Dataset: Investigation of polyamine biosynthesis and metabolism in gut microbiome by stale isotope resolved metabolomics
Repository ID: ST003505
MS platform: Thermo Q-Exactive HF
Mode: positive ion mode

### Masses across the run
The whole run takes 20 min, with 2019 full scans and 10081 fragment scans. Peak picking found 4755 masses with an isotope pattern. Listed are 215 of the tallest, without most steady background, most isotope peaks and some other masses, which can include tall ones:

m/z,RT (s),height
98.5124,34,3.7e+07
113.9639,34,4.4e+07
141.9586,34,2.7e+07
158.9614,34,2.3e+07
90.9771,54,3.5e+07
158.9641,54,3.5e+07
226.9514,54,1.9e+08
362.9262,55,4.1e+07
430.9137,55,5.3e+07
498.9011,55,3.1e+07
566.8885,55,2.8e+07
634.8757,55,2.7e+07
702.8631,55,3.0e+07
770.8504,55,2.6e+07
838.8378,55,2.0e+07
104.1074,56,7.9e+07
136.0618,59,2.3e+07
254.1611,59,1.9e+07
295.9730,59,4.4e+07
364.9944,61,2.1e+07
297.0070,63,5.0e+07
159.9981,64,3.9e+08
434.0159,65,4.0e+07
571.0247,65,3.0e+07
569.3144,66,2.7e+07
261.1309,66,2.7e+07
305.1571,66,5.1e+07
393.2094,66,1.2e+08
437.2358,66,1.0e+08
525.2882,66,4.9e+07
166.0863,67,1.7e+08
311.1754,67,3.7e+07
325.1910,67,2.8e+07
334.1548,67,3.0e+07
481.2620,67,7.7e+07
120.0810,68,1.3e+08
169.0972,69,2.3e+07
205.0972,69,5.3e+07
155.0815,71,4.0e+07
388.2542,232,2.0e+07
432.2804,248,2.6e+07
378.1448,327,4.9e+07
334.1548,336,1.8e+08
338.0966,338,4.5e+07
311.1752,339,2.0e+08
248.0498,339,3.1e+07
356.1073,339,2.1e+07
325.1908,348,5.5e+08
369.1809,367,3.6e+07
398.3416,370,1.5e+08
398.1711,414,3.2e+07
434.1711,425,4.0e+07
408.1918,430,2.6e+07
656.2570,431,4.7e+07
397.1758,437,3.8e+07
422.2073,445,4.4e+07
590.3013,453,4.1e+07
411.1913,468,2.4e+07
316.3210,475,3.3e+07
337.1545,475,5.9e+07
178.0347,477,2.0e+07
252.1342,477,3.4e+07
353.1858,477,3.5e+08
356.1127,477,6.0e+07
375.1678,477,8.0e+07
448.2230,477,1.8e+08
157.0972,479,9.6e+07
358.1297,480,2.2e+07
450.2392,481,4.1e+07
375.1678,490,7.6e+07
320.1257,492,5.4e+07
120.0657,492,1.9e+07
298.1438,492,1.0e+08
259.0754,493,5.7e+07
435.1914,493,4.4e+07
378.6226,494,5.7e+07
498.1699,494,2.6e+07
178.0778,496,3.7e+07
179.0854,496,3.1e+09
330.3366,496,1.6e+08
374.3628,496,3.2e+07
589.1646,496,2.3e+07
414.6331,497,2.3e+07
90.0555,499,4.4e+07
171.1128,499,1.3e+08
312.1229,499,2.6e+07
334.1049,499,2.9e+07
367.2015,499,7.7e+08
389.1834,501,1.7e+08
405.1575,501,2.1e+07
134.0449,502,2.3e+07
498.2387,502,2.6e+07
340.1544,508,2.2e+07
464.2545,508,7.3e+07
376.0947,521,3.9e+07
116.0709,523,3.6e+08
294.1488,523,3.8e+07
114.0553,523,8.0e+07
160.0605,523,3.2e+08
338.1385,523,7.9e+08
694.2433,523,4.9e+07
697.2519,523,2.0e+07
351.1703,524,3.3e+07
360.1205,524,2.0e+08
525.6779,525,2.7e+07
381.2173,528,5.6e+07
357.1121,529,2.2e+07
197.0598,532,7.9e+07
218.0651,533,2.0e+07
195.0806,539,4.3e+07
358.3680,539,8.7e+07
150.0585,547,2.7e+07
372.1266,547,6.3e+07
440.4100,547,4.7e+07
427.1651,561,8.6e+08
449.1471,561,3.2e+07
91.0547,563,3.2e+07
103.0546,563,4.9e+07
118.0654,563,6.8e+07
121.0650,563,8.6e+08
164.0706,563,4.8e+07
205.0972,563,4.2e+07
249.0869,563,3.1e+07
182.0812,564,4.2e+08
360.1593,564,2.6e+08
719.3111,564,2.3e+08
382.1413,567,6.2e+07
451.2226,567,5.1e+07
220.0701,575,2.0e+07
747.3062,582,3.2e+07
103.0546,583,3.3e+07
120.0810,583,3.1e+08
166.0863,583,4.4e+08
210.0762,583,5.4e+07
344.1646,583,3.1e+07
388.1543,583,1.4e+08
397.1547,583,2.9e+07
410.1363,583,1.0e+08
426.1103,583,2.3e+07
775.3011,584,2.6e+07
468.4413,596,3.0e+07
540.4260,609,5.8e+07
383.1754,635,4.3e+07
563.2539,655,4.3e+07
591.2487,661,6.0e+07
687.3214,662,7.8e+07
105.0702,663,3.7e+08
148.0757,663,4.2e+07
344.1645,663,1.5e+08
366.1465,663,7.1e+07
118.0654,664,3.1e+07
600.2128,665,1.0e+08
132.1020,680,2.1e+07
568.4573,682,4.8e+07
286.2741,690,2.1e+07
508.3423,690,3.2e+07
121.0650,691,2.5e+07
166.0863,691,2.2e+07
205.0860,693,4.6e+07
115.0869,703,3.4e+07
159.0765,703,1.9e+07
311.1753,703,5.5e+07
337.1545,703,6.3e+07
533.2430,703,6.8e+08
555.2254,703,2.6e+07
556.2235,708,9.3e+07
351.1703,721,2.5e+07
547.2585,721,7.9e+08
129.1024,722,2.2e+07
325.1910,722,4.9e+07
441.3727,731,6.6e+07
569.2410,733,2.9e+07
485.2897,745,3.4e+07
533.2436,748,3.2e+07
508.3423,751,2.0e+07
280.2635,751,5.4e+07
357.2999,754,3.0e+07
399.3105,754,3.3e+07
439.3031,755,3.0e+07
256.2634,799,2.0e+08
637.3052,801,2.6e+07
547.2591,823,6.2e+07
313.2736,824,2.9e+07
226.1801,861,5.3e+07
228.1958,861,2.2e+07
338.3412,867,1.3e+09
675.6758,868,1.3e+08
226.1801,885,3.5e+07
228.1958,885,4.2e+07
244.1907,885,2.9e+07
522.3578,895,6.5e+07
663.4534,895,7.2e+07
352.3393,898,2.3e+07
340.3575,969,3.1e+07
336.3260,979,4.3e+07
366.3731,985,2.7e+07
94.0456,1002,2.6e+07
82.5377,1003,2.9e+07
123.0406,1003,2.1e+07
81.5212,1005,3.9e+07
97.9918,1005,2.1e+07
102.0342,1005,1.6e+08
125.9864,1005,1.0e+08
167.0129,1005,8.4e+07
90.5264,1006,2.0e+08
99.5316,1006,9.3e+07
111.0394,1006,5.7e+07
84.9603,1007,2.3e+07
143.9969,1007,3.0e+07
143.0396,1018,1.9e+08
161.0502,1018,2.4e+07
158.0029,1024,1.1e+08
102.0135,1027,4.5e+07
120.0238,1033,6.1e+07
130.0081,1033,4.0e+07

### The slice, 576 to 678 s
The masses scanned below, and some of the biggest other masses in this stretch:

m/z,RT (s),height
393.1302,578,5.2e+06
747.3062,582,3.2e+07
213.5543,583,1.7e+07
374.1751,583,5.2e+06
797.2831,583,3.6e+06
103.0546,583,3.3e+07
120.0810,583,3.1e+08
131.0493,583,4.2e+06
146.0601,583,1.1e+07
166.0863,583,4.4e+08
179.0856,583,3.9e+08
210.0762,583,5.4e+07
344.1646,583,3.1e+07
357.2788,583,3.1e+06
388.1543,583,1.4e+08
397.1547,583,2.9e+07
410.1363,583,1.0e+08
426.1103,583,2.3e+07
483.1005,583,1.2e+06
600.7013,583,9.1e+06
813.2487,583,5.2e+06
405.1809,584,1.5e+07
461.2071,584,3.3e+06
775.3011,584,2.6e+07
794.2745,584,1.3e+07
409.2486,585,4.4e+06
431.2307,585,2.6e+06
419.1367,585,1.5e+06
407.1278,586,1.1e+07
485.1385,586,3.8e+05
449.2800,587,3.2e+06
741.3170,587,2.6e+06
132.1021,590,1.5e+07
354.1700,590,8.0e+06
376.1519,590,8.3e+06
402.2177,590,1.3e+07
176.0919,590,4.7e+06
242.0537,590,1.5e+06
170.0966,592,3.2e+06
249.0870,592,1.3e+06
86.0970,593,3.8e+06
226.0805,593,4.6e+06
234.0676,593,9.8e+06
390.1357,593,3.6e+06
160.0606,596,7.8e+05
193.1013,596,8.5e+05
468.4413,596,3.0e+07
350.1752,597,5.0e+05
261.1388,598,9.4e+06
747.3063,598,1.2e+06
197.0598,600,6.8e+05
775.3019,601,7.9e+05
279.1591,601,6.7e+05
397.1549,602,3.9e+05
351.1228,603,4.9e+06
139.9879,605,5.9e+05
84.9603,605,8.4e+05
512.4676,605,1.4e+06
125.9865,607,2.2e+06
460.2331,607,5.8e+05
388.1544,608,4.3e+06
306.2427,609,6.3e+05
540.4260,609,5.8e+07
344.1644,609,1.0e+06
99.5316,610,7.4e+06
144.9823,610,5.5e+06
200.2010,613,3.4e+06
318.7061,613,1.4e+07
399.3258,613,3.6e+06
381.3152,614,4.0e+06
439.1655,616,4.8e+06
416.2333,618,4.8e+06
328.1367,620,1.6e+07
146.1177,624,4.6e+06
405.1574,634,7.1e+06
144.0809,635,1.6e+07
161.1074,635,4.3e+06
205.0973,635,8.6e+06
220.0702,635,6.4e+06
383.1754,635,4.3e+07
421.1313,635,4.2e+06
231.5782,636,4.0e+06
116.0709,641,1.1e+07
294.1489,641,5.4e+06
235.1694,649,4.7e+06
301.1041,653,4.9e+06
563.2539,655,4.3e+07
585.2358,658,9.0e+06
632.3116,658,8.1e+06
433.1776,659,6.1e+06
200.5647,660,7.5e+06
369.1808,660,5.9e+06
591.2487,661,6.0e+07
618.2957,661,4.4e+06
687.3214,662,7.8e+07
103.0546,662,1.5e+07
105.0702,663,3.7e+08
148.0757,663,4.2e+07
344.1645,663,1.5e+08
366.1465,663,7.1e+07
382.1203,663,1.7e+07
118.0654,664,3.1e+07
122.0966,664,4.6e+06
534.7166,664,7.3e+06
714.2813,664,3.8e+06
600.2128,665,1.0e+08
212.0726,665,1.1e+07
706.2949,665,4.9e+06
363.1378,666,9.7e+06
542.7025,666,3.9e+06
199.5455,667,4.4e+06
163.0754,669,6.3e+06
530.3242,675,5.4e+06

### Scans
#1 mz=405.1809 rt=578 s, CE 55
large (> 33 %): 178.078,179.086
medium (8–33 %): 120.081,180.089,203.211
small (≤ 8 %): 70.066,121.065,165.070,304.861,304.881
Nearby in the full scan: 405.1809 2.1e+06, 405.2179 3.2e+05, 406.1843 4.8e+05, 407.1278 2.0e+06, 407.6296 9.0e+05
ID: Tentatively Fmoc-phenylalanine, O=C(NC(Cc1ccccc1)C(=O)O)OCC1c2ccccc2-c2ccccc21 (C24H21NO4, [M+NH4]+). (p = 0.65).
Candidates for C24H21NO4 [M+NH4]+, with the chance of each: Fmoc-phenylalanine, O=C(NC(Cc1ccccc1)C(=O)O)OCC1c2ccccc2-c2ccccc21 (0.65); other (0.35)
Annotated peaks: 70.066 C4H8N+; 120.081 C8H10N+; 121.065 C8H9O+; 165.070 C13H9+; 178.078 C14H10+•; 179.086 C14H11+

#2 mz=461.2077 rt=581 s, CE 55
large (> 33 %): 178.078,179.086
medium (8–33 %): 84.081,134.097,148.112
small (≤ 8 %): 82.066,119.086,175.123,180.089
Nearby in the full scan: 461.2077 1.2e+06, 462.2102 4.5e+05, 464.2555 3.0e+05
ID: Composition C27H29N2O5+; not identified further. (p = 0.95). Class: Fluorenes.
Annotated peaks: 84.081 C5H10N+; 119.086 C9H11+; 134.097 C9H12N+; 148.112 C10H14N+; 175.123 C11H15N2+; 178.078 C14H10+•; 179.086 C14H11+

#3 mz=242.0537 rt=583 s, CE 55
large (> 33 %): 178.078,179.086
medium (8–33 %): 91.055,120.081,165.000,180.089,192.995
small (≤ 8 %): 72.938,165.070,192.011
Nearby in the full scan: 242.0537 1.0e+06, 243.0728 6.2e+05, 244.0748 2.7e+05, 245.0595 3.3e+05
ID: Low-mass fragments fit 91.055 C7H7+.

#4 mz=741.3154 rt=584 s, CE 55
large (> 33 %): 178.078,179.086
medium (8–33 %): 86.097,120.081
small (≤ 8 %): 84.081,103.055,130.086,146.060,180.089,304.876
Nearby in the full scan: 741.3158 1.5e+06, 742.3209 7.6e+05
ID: Low-mass fragments fit 120.081 C8H10N+, 86.097 C5H12N+.

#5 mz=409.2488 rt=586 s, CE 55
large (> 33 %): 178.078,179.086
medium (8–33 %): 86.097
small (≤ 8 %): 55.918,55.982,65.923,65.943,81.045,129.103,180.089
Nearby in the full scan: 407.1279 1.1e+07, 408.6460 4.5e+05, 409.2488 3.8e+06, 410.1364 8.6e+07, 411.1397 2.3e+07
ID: Ion formula probably C25H33N2O3+. (p = 0.86).
Annotated peaks: 81.045 C4H5N2+; 86.097 C5H12N+; 129.103 C6H13N2O+; 178.078 C14H10+•; 179.086 C14H11+

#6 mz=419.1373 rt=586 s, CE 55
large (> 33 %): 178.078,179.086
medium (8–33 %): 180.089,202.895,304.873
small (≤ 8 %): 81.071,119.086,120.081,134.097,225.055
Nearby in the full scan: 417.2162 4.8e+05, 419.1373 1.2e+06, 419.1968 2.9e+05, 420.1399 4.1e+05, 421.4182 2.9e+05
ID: Likely formula C25H20N2O3 ([M+Na]+, ion C25H20N2NaO3+). (p = 0.82). Class: Fluorenes. Another ion of the same compound would help confirm this.
Annotated peaks: 81.071 C6H9+; 119.086 C9H11+; 120.081 C8H10N+; 134.097 C9H12N+; 178.078 C14H10+•; 179.086 C14H11+

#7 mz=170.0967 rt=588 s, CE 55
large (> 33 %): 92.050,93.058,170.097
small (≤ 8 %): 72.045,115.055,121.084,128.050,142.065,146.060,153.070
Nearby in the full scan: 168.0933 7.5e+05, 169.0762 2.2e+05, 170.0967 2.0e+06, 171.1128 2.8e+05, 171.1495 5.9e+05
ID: Composition C12H12N+; not identified further. (p = 1.00).
Annotated peaks: 92.050 C6H6N+ (loss of C6H6); 93.058 C6H7N+•; 115.055 C9H7+ (loss of C3H5N); 128.050 C9H6N+ (loss of C3H6); 142.065 C10H8N+ (loss of C2H4); 153.070 C12H9+ (loss of NH3); 170.097 precursor

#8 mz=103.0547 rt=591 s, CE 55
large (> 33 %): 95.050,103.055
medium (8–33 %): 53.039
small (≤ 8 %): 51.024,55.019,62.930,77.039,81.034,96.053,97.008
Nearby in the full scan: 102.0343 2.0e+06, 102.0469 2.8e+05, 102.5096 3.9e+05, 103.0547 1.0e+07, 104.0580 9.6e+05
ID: Composition C8H7+; not identified further. A better scan would help confirm this.

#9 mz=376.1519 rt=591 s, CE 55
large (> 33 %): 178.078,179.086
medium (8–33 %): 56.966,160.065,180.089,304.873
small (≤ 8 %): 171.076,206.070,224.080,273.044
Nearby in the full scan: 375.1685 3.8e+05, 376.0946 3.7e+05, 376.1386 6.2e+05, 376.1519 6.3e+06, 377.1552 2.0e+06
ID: Composition C21H23NNaO4+; not identified further. Another ion of the same compound would help confirm this. (p = 0.97).
Annotated peaks: 178.078 C14H10+•; 179.086 C14H11+ (loss of C7H12NNaO4)

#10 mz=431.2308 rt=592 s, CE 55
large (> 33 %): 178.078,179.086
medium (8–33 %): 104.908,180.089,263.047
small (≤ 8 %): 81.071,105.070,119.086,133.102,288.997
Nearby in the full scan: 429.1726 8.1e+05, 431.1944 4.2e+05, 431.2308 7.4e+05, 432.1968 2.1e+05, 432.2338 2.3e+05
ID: Likely formula C25H32N2O3 ([M+Na]+, ion C25H32N2NaO3+). Another ion of the same compound would help confirm this. (p = 0.78).
Annotated peaks: 81.071 C6H9+; 105.070 C8H9+; 119.086 C9H11+; 133.102 C10H13+; 178.078 C14H10+•; 179.086 C14H11+

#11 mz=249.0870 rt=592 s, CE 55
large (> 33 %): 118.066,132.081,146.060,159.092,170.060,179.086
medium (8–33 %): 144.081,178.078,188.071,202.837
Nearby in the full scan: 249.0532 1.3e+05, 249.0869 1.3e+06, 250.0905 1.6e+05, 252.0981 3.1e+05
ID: Tentatively 2-(carboxyamino)-3-(1H-indol-3-yl)propanoic acid, O=C(O)NC(Cc1c[nH]c2ccccc12)C(=O)O (C12H12N2O4, [M+H]+). (p = 0.63). Class: Carboxylic acids and derivatives.
Candidates for C12H12N2O4 [M+H]+, with the chance of each: 2-(carboxyamino)-3-(1H-indol-3-yl)propanoic acid, O=C(O)NC(Cc1c[nH]c2ccccc12)C(=O)O (0.63); 3-(2-amino-2-carboxyethyl)indole-1-carboxylic acid, NC(Cc1cn(C(=O)O)c2ccccc12)C(=O)O (0.03); other (0.34)
Annotated peaks: 118.066 C8H8N+ (loss of C4H5NO4); 132.081 C9H10N+ (loss of C3H3NO4); 144.081 C10H10N+ (loss of C2H3NO4); 146.060 C9H8NO+ (loss of C3H5NO3); 159.092 C10H11N2+ (loss of C2H2O4); 170.060 C11H8NO+ (loss of CH5NO3); 188.071 C11H10NO2+ (loss of CH3NO2)

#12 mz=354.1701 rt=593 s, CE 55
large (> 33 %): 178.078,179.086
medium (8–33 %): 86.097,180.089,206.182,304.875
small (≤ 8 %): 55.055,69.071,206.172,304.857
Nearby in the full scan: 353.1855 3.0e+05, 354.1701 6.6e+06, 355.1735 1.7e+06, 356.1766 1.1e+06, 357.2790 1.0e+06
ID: Composition C21H24NO4+; not identified further. A better scan would help confirm this. (p = 0.98).
Annotated peaks: 55.055 C4H7+; 69.071 C5H9+; 86.097 C5H12N+; 178.078 C14H10+•; 179.086 C14H11+ (loss of C7H13NO4)

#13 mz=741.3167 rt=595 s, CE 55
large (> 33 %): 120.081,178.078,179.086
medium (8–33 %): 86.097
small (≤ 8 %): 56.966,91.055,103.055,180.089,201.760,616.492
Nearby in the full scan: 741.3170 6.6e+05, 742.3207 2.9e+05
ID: Low-mass fragments fit 120.081 C8H10N+, 86.097 C5H12N+.

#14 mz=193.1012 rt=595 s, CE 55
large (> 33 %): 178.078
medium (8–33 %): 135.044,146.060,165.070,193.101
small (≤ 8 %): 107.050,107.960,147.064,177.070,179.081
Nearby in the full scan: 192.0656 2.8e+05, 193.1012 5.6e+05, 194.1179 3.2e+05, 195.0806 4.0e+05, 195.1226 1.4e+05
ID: Composition C15H13+; not identified further. (p = 0.96).
Candidates for C15H14O [M+H-H2O]+, with the chance of each: 10-methyl-9,10-dihydroanthracen-9-ol, CC1c2ccccc2C(O)c2ccccc21 (0.09); p-Methoxystilbene, COc1ccc(C=Cc2ccccc2)cc1 (0.07); other (0.84)
Annotated peaks: 165.070 C13H9+ (loss of C2H4); 178.078 C14H10+•; 193.101 precursor

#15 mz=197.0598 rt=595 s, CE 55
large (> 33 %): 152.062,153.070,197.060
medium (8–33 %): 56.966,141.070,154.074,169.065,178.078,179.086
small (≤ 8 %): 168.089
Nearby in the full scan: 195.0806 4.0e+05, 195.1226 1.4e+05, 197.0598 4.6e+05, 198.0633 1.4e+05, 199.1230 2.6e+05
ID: Tentatively 6H-benzo[c]chromen-6-one, O=c1oc2ccccc2c2ccccc12 (C13H8O2, [M+H]+). (p = 0.53).
Candidates for C13H8O2 [M+H]+, with the chance of each: 6H-benzo[c]chromen-6-one, O=c1oc2ccccc2c2ccccc12 (0.53); other (0.47)
Annotated peaks: 141.070 C11H9+ (loss of C2O2); 152.062 C12H8+•; 153.070 C12H9+ (loss of CO2); 169.065 C12H9O+ (loss of CO); 197.060 precursor

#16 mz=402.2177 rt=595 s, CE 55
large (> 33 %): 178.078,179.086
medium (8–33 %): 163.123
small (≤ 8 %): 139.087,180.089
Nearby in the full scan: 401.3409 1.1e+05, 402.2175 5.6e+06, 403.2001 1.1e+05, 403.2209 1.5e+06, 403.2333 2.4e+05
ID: Ion formula probably C25H28N3O2+. (p = 0.66). Class: Fluorenes.
Annotated peaks: 163.123 C10H15N2+; 178.078 C14H10+•; 179.086 C14H11+

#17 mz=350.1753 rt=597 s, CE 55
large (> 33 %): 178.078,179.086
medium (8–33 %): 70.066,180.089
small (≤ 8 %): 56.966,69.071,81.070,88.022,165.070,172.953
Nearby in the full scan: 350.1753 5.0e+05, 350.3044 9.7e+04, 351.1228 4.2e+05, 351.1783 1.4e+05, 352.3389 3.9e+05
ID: Likely formula C22H23NO3 ([M+H]+, ion C22H24NO3+). (p = 0.73).
Candidates, with the chance of each: CC(C)CC(C(=O)O)N(C)C(=O)OCC1c2ccccc2-c2ccccc21 as [M+H-H2O]+ (0.11); CCC(C)C(C=C=O)NC(=O)OCC1c2ccccc2-c2ccccc21 as [M+H]+ (0.04); other (0.85)
Annotated peaks: 70.066 C4H8N+; 81.070 C6H9+; 178.078 C14H10+•; 179.086 C14H11+ (loss of C8H13NO3)

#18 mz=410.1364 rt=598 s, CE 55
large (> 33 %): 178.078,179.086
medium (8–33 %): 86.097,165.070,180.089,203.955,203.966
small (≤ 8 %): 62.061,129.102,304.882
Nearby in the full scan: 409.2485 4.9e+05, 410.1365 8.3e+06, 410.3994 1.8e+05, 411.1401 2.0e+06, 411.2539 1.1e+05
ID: This mass peaks at the same time as that of scan 1, and the two masses fit one molecule, C24H21NO4, as [M+NH4]+ there and [M+Na]+ here. Tentatively Fmoc-phenylalanine, O=C(NC(Cc1ccccc1)C(=O)O)OCC1c2ccccc2-c2ccccc21 (C24H21NO4, [M+Na]+). Another ion of the same compound would help confirm this. (p = 0.62).
Annotated peaks: 62.061 C2H8NO+; 86.097 C5H12N+; 165.070 C13H9+; 178.078 C14H10+•; 179.086 C14H11+

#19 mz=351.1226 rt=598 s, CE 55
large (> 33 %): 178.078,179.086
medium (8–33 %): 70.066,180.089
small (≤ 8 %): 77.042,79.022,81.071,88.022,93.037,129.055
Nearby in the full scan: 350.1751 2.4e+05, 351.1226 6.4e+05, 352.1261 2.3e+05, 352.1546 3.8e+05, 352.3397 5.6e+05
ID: Low-mass fragments fit 129.055 C6H9O3+, 81.071 C6H9+, 70.066 C4H8N+.

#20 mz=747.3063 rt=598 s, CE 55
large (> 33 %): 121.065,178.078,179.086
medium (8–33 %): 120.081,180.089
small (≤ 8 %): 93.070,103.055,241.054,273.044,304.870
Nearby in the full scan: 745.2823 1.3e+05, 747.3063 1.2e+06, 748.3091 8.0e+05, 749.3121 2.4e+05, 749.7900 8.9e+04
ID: Low-mass fragments fit 121.065 C8H9O+, 120.081 C8H10N+, 93.070 C7H9+.

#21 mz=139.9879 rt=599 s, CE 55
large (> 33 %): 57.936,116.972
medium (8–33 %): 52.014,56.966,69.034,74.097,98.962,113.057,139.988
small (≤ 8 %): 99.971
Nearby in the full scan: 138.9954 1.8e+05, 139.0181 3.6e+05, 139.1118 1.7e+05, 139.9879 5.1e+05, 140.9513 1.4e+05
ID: Reads as inorganic or metal-containing ion. A better scan would help confirm this. (p = 0.78)

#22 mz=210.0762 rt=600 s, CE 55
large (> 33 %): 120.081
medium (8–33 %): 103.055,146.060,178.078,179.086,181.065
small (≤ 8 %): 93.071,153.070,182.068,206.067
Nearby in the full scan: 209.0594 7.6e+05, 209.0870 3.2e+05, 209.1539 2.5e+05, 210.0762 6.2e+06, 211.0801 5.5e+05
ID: Likely 2-(carboxyamino)-3-phenylpropanoic acid, O=C(O)NC(Cc1ccccc1)C(=O)O (C10H11NO4, [M+H]+). (p = 0.74). Class: Carboxylic acids and derivatives.
Candidates for C10H11NO4 [M+H]+, with the chance of each: 2-(carboxyamino)-3-phenylpropanoic acid, O=C(O)NC(Cc1ccccc1)C(=O)O (0.74); other (0.26)
Annotated peaks: 103.055 C8H7+ (loss of C2H5NO4); 120.081 C8H10N+ phenylalanine immonium; 146.060 C9H8NO+ (loss of CH2O2 + H2O)

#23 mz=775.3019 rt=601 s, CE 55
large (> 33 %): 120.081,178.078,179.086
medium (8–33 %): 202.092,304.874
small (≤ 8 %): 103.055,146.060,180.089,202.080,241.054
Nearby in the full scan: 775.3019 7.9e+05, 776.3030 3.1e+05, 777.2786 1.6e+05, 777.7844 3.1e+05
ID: Ion formula probably C48H43N2O8+. (p = 0.78).
Annotated peaks: 103.055 C8H7+; 120.081 C8H10N+; 178.078 C14H10+•; 179.086 C14H11+

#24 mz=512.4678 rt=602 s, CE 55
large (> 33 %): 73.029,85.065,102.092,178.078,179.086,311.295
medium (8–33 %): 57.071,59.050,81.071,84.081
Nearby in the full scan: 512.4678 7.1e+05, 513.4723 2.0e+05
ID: Ion formula probably C31H62NO4+. (p = 0.76).
Annotated peaks: 57.071 C4H9+; 59.050 C3H7O+; 73.029 C3H5O2+; 81.071 C6H9+; 84.081 C5H10N+; 85.065 C5H9O+; 102.092 C5H12NO+; 311.295 C20H39O2+

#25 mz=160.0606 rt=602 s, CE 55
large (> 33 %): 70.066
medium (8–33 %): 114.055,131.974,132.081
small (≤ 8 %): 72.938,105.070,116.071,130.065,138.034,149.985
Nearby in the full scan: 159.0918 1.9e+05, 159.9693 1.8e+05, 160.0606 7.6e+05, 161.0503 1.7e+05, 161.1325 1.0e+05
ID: Ion formula probably C6H10NO4+. This spectrum alone may not be enough to confirm it. (p = 0.84).
Candidates for C6H9NO4 [M+H]+, with the chance of each: pyrrolidine-1,2-dicarboxylic acid, O=C(O)C1CCCN1C(=O)O (0.40); other (0.60)
Annotated peaks: 70.066 C4H8N+ (loss of C2H2O4); 114.055 C5H8NO2+ (loss of CH2O2); 116.071 C5H10NO2+ (loss of CO2)

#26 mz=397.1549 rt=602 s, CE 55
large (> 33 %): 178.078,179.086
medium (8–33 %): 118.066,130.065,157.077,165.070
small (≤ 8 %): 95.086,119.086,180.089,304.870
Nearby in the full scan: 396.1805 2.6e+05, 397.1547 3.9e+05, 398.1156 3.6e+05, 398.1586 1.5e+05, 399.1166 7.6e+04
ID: Likely formula C25H20N2O3 ([M+H]+, ion C25H21N2O3+). (p = 0.86). Class: Fluorenes.
Candidates for C25H20N2O3 [M+H]+, with the chance of each: O=C(NCC(=O)c1c[nH]c2ccccc12)OCC1c2ccccc2-c2ccccc21 (in silico) (0.19); other (0.81)
Annotated peaks: 95.086 C7H11+; 118.066 C8H8N+; 119.086 C9H11+; 130.065 C9H8N+; 157.077 C10H9N2+; 165.070 C13H9+; 178.078 C14H10+•; 179.086 C14H11+

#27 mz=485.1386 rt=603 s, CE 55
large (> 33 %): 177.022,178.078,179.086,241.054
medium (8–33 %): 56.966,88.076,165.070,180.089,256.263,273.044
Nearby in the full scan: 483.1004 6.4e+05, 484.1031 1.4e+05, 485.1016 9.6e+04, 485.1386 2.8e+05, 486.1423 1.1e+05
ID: Low-mass fragments fit 88.076 C4H10NO+.

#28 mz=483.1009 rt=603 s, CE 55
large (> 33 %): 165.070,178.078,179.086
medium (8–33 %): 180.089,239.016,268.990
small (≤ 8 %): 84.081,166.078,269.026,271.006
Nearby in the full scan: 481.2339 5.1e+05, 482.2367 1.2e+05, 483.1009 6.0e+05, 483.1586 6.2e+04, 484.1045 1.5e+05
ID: Low-mass fragments fit 84.081 C5H10N+.

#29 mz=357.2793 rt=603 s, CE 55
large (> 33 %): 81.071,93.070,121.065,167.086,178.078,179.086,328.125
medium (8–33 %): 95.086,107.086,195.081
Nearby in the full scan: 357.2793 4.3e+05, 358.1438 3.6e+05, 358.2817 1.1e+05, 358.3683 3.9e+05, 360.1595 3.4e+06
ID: Low-mass fragments fit 121.065 C8H9O+, 107.086 C8H11+, 95.086 C7H11+, 93.070 C7H9+, 81.071 C6H9+.

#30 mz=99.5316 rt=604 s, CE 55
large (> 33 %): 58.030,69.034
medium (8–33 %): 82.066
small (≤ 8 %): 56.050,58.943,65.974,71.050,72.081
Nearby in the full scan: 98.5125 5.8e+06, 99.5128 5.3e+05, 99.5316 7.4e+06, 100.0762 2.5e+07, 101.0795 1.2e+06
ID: Not annotated. The spectrum may be mixed.

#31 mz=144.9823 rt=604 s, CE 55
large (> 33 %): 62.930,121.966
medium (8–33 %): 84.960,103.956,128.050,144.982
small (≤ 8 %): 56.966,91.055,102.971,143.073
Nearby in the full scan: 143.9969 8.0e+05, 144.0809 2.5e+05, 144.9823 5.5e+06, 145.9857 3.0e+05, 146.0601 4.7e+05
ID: Reads as inorganic or metal-containing ion. (p = 0.80)

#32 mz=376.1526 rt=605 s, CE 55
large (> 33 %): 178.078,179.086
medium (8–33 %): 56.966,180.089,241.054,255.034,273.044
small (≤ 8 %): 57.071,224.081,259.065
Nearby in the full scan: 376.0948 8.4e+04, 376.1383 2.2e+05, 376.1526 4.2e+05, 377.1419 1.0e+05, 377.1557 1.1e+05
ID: Likely formula C21H23NO4 ([M+Na]+, ion C21H23NNaO4+). Another ion of the same compound would help confirm this. (p = 0.80).
Annotated peaks: 57.071 C4H9+; 178.078 C14H10+•; 179.086 C14H11+ (loss of C7H12NNaO4)

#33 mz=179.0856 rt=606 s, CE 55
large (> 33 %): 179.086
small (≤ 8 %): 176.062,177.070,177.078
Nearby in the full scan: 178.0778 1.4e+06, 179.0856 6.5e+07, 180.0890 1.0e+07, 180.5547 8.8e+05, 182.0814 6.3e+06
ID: Composition C14H11+; not identified further. May be an in-source fragment.

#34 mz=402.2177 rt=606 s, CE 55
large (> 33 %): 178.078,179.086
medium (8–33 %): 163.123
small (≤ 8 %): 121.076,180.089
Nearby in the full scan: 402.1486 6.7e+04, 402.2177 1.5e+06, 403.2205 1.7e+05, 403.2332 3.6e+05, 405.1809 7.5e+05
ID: Ion formula probably C25H28N3O2+. (p = 0.66). Class: Fluorenes.
Annotated peaks: 163.123 C10H15N2+; 178.078 C14H10+•; 179.086 C14H11+

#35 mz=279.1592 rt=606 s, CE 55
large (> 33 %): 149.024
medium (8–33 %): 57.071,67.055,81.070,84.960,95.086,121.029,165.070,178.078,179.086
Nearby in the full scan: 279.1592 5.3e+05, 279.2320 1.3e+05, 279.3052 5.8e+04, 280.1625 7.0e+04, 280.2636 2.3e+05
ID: Likely formula C16H22O4 ([M+H]+, ion C16H23O4+). (p = 0.92). Class: Benzene and substituted derivatives.
Annotated peaks: 57.071 C4H9+; 67.055 C5H7+; 81.070 C6H9+ (loss of C10H14O4); 95.086 C7H11+ (loss of C9H12O4); 121.029 C7H5O2+ (loss of C9H18O2); 149.024 C8H5O3+ (loss of C8H18O); 165.070 C13H9+; 178.078 C14H10+•; 179.086 C14H11+

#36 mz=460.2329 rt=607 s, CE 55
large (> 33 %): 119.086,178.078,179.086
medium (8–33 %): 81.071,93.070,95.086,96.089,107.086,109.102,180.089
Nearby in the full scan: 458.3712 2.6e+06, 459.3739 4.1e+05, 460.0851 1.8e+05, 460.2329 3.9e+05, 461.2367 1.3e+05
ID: Candidate ion formulas, none certain: C25H34NO7+, score 0.79. If C25H34NO7+: assigned ions: 179.086 C14H11+, 119.086 C9H11+, 109.102 C8H13+, 107.086 C8H11+, 95.086 C7H11+, 93.070 C7H9+, 81.071 C6H9+.

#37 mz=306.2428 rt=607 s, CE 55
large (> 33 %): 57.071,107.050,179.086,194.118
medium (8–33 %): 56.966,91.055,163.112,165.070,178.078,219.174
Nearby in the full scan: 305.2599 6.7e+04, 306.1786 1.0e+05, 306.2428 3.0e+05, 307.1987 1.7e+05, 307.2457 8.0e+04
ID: Ion formula probably C19H32NO2+. (p = 0.90).
Annotated peaks: 57.071 C4H9+; 91.055 C7H7+; 107.050 C7H7O+ (loss of C12H25NO); 163.112 C11H15O+ (loss of C8H17NO); 194.118 C11H16NO2+ (loss of C8H16); 219.174 C15H23O+ (loss of C4H9NO)

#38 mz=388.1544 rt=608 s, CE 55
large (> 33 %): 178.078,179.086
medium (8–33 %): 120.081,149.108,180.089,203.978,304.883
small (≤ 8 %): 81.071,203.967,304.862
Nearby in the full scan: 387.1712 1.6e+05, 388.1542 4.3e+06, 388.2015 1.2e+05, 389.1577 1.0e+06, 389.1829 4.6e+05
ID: Ion formula probably C24H22NO4+. Another ion of the same compound would help confirm this. (p = 0.82).
Annotated peaks: 81.071 C6H9+; 120.081 C8H10N+; 178.078 C14H10+•; 179.086 C14H11+

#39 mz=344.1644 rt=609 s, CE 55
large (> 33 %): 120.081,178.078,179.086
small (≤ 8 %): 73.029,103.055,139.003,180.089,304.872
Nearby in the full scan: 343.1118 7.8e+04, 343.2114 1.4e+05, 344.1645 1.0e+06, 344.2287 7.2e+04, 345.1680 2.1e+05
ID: Likely formula C23H21NO2 ([M+H]+, ion C23H22NO2+). (p = 0.88).
Candidates for C23H21NO2 [M+H]+, with the chance of each: 9H-fluoren-9-ylmethyl (2S)-2-amino-3-phenylpropanoate, NC(Cc1ccccc1)C(=O)OCC1c2ccccc2-c2ccccc21 (0.48); 2-(9H-fluoren-9-ylmethylamino)-3-phenylpropanoic acid, O=C(O)C(Cc1ccccc1)NCC1c2ccccc2-c2ccccc21 (0.16); other (0.36)
Annotated peaks: 120.081 C8H10N+; 178.078 C14H10+•; 179.086 C14H11+ (loss of C9H11NO2)

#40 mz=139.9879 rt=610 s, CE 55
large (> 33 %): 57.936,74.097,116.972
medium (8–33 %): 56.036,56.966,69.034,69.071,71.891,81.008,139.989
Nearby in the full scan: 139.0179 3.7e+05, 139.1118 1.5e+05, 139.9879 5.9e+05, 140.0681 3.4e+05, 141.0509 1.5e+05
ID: Reads as inorganic or metal-containing ion. A better scan would help confirm this. (p = 0.78)

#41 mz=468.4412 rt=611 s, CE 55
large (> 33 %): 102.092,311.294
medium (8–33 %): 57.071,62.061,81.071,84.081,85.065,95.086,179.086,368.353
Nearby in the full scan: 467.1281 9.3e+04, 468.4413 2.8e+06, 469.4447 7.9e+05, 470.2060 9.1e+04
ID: Likely formula C29H57NO3 ([M+H]+, ion C29H58NO3+). (p = 0.75).
Annotated peaks: 57.071 C4H9+; 62.061 C2H8NO+; 81.071 C6H9+; 84.081 C5H10N+; 85.065 C5H9O+; 95.086 C7H11+; 102.092 C5H12NO+; 368.353 C23H46NO2+ (loss of C6H12O)

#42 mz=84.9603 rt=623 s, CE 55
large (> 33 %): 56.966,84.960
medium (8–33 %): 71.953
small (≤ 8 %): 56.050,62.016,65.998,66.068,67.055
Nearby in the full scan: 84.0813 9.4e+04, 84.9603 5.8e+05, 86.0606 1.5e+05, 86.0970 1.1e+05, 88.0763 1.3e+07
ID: Losses from the precursor: CO to 56.966.

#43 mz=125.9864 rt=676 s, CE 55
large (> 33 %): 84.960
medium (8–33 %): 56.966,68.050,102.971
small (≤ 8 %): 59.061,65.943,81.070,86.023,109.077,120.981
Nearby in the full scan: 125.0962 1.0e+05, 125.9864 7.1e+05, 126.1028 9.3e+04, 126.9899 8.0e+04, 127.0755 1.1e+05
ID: Likely calcium adduct ion: CaC3H4NO2+. (p = 0.65)

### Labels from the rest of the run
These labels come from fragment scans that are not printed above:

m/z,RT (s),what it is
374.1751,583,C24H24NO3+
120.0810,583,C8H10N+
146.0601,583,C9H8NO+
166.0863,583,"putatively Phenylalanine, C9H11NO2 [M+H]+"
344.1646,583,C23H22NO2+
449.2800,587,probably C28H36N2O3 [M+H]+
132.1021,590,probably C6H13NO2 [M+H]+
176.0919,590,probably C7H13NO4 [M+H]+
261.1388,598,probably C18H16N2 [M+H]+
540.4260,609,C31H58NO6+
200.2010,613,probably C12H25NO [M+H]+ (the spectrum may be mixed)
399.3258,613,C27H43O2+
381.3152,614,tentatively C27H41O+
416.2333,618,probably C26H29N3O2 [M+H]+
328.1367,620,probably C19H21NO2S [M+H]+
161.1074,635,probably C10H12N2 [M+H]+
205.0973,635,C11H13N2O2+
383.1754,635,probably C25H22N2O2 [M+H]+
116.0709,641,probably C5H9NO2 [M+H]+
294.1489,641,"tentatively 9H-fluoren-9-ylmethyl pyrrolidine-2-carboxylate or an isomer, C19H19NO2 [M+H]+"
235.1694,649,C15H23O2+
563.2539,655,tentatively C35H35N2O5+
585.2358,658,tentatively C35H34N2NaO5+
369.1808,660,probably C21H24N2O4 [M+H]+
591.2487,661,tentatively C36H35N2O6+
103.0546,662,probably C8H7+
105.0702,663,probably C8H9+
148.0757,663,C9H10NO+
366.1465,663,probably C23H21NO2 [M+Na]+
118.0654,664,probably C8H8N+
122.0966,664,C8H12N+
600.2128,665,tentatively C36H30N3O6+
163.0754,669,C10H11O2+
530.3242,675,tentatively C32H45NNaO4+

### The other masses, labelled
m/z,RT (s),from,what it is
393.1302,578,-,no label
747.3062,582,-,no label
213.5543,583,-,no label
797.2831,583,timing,probably [2M+Na]+ of the molecule that gives 410.1363 (tentatively Fmoc-phenylalanine)
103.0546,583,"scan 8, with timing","C8H7+, probably an in-source fragment of the molecule that gives 210.0762 (likely 2-(carboxyamino)-3-phenylpropanoic acid)"
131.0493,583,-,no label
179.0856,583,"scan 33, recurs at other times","probably C14H11+ (perhaps background, or a peak's tail)"
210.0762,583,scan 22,"likely 2-(carboxyamino)-3-phenylpropanoic acid, C10H11NO4 [M+H]+"
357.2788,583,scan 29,no label
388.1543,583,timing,probably [M+H]+ of the molecule that gives 410.1363 (tentatively Fmoc-phenylalanine)
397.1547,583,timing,probably [M+H]+ of the molecule that gives 419.1367 (C25H20N2O3)
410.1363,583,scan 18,"tentatively Fmoc-phenylalanine, C24H21NO4 [M+Na]+"
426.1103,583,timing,probably [M+K]+ of the molecule that gives 410.1363 (tentatively Fmoc-phenylalanine)
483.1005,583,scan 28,no label
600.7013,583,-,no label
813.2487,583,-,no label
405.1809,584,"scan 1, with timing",probably [M+NH4]+ of the molecule that gives 410.1363 (tentatively Fmoc-phenylalanine)
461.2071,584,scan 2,C27H29N2O5+
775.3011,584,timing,probably [2M+H]+ of the molecule that gives 410.1363 (tentatively Fmoc-phenylalanine)
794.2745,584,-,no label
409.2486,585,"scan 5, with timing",probably [M+H]+ of the molecule that gives 431.2307 (C25H32N2O3)
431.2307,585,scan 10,probably C25H32N2O3 [M+Na]+
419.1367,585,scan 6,probably C25H20N2O3 [M+Na]+
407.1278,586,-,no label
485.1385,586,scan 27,no label
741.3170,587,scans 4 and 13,no label
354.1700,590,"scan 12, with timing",probably [M+H]+ of the molecule that gives 376.1519 (C21H23NO4)
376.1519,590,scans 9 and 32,probably C21H23NO4 [M+Na]+
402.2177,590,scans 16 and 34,tentatively C25H28N3O2+
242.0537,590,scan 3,no label
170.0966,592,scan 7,C12H12N+
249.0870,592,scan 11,"tentatively 2-(carboxyamino)-3-(1H-indol-3-yl)propanoic acid, C12H12N2O4 [M+H]+"
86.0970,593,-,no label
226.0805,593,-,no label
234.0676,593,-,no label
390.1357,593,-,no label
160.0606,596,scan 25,tentatively C6H10NO4+
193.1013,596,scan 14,C15H13+
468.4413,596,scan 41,probably C29H57NO3 [M+H]+
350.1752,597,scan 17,probably C22H23NO3 [M+H]+
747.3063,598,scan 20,no label
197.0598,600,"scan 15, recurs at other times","tentatively 6H-benzo[c]chromen-6-one, C13H8O2 [M+H]+ (perhaps background, or a peak's tail)"
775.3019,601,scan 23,tentatively C48H43N2O8+
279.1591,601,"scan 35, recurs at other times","probably C16H22O4 [M+H]+ (perhaps background, or a peak's tail)"
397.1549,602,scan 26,probably C25H20N2O3 [M+H]+
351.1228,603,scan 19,no label
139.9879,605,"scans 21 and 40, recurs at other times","probably an inorganic or metal-containing ion (perhaps background, or a peak's tail)"
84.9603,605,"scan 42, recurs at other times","no label (perhaps background, or a peak's tail)"
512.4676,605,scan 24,tentatively C31H62NO4+
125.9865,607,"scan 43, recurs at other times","probably a calcium adduct ion (perhaps background, or a peak's tail)"
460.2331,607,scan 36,no label
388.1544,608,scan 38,tentatively C24H22NO4+
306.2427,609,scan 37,tentatively C19H32NO2+
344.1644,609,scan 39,probably C23H21NO2 [M+H]+
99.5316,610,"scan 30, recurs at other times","no label (perhaps background, or a peak's tail)"
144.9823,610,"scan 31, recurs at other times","probably an inorganic or metal-containing ion (perhaps background, or a peak's tail)"
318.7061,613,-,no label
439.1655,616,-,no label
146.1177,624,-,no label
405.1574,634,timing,probably [M+Na]+ of the molecule that gives 383.1754 (C25H22N2O2)
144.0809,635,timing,probably [M+H-NH3]+ of the molecule that gives 161.1074 (C10H12N2)
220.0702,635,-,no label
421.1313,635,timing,probably [M+K]+ of the molecule that gives 383.1754 (C25H22N2O2)
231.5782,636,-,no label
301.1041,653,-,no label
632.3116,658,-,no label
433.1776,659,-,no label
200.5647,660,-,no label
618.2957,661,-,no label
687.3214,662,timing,probably [2M+H]+ of the molecule that gives 366.1465 (C23H21NO2)
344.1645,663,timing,probably [M+H]+ of the molecule that gives 366.1465 (C23H21NO2)
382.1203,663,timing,probably [M+K]+ of the molecule that gives 366.1465 (C23H21NO2)
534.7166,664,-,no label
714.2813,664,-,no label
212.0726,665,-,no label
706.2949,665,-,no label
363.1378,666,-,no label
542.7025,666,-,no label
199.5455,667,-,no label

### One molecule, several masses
- At 583 s, 2 masses probably come from one molecule, likely 2-(carboxyamino)-3-phenylpropanoic acid (C10H11NO4): 210.0762 [M+H]+ and 103.0546 fragment.
- At 583 s, 6 masses probably come from one molecule, tentatively Fmoc-phenylalanine (C24H21NO4): 410.1363 [M+Na]+, 388.1543 [M+H]+, 405.1809 [M+NH4]+, 426.1103 [M+K]+, 775.3011 [2M+H]+ and 797.2831 [2M+Na]+.
- At 585 s, 2 masses probably come from one molecule, C25H32N2O3: 431.2307 [M+Na]+ and 409.2486 [M+H]+.
- At 585 s, 2 masses probably come from one molecule, C25H20N2O3: 419.1367 [M+Na]+ and 397.1547 [M+H]+.
- At 590 s, 2 masses probably come from one molecule, C21H23NO4: 376.1519 [M+Na]+ and 354.1700 [M+H]+.
- At 635 s, 3 masses probably come from one molecule, C25H22N2O2: 383.1754 [M+H]+, 405.1574 [M+Na]+ and 421.1313 [M+K]+.
- At 635 s, 2 masses probably come from one molecule, C10H12N2: 161.1074 [M+H]+ and 144.0809 [M+H-NH3]+.
- At 663 s, 4 masses probably come from one molecule, C23H21NO2: 366.1465 [M+Na]+, 344.1645 [M+H]+, 382.1203 [M+K]+ and 687.3214 [2M+H]+.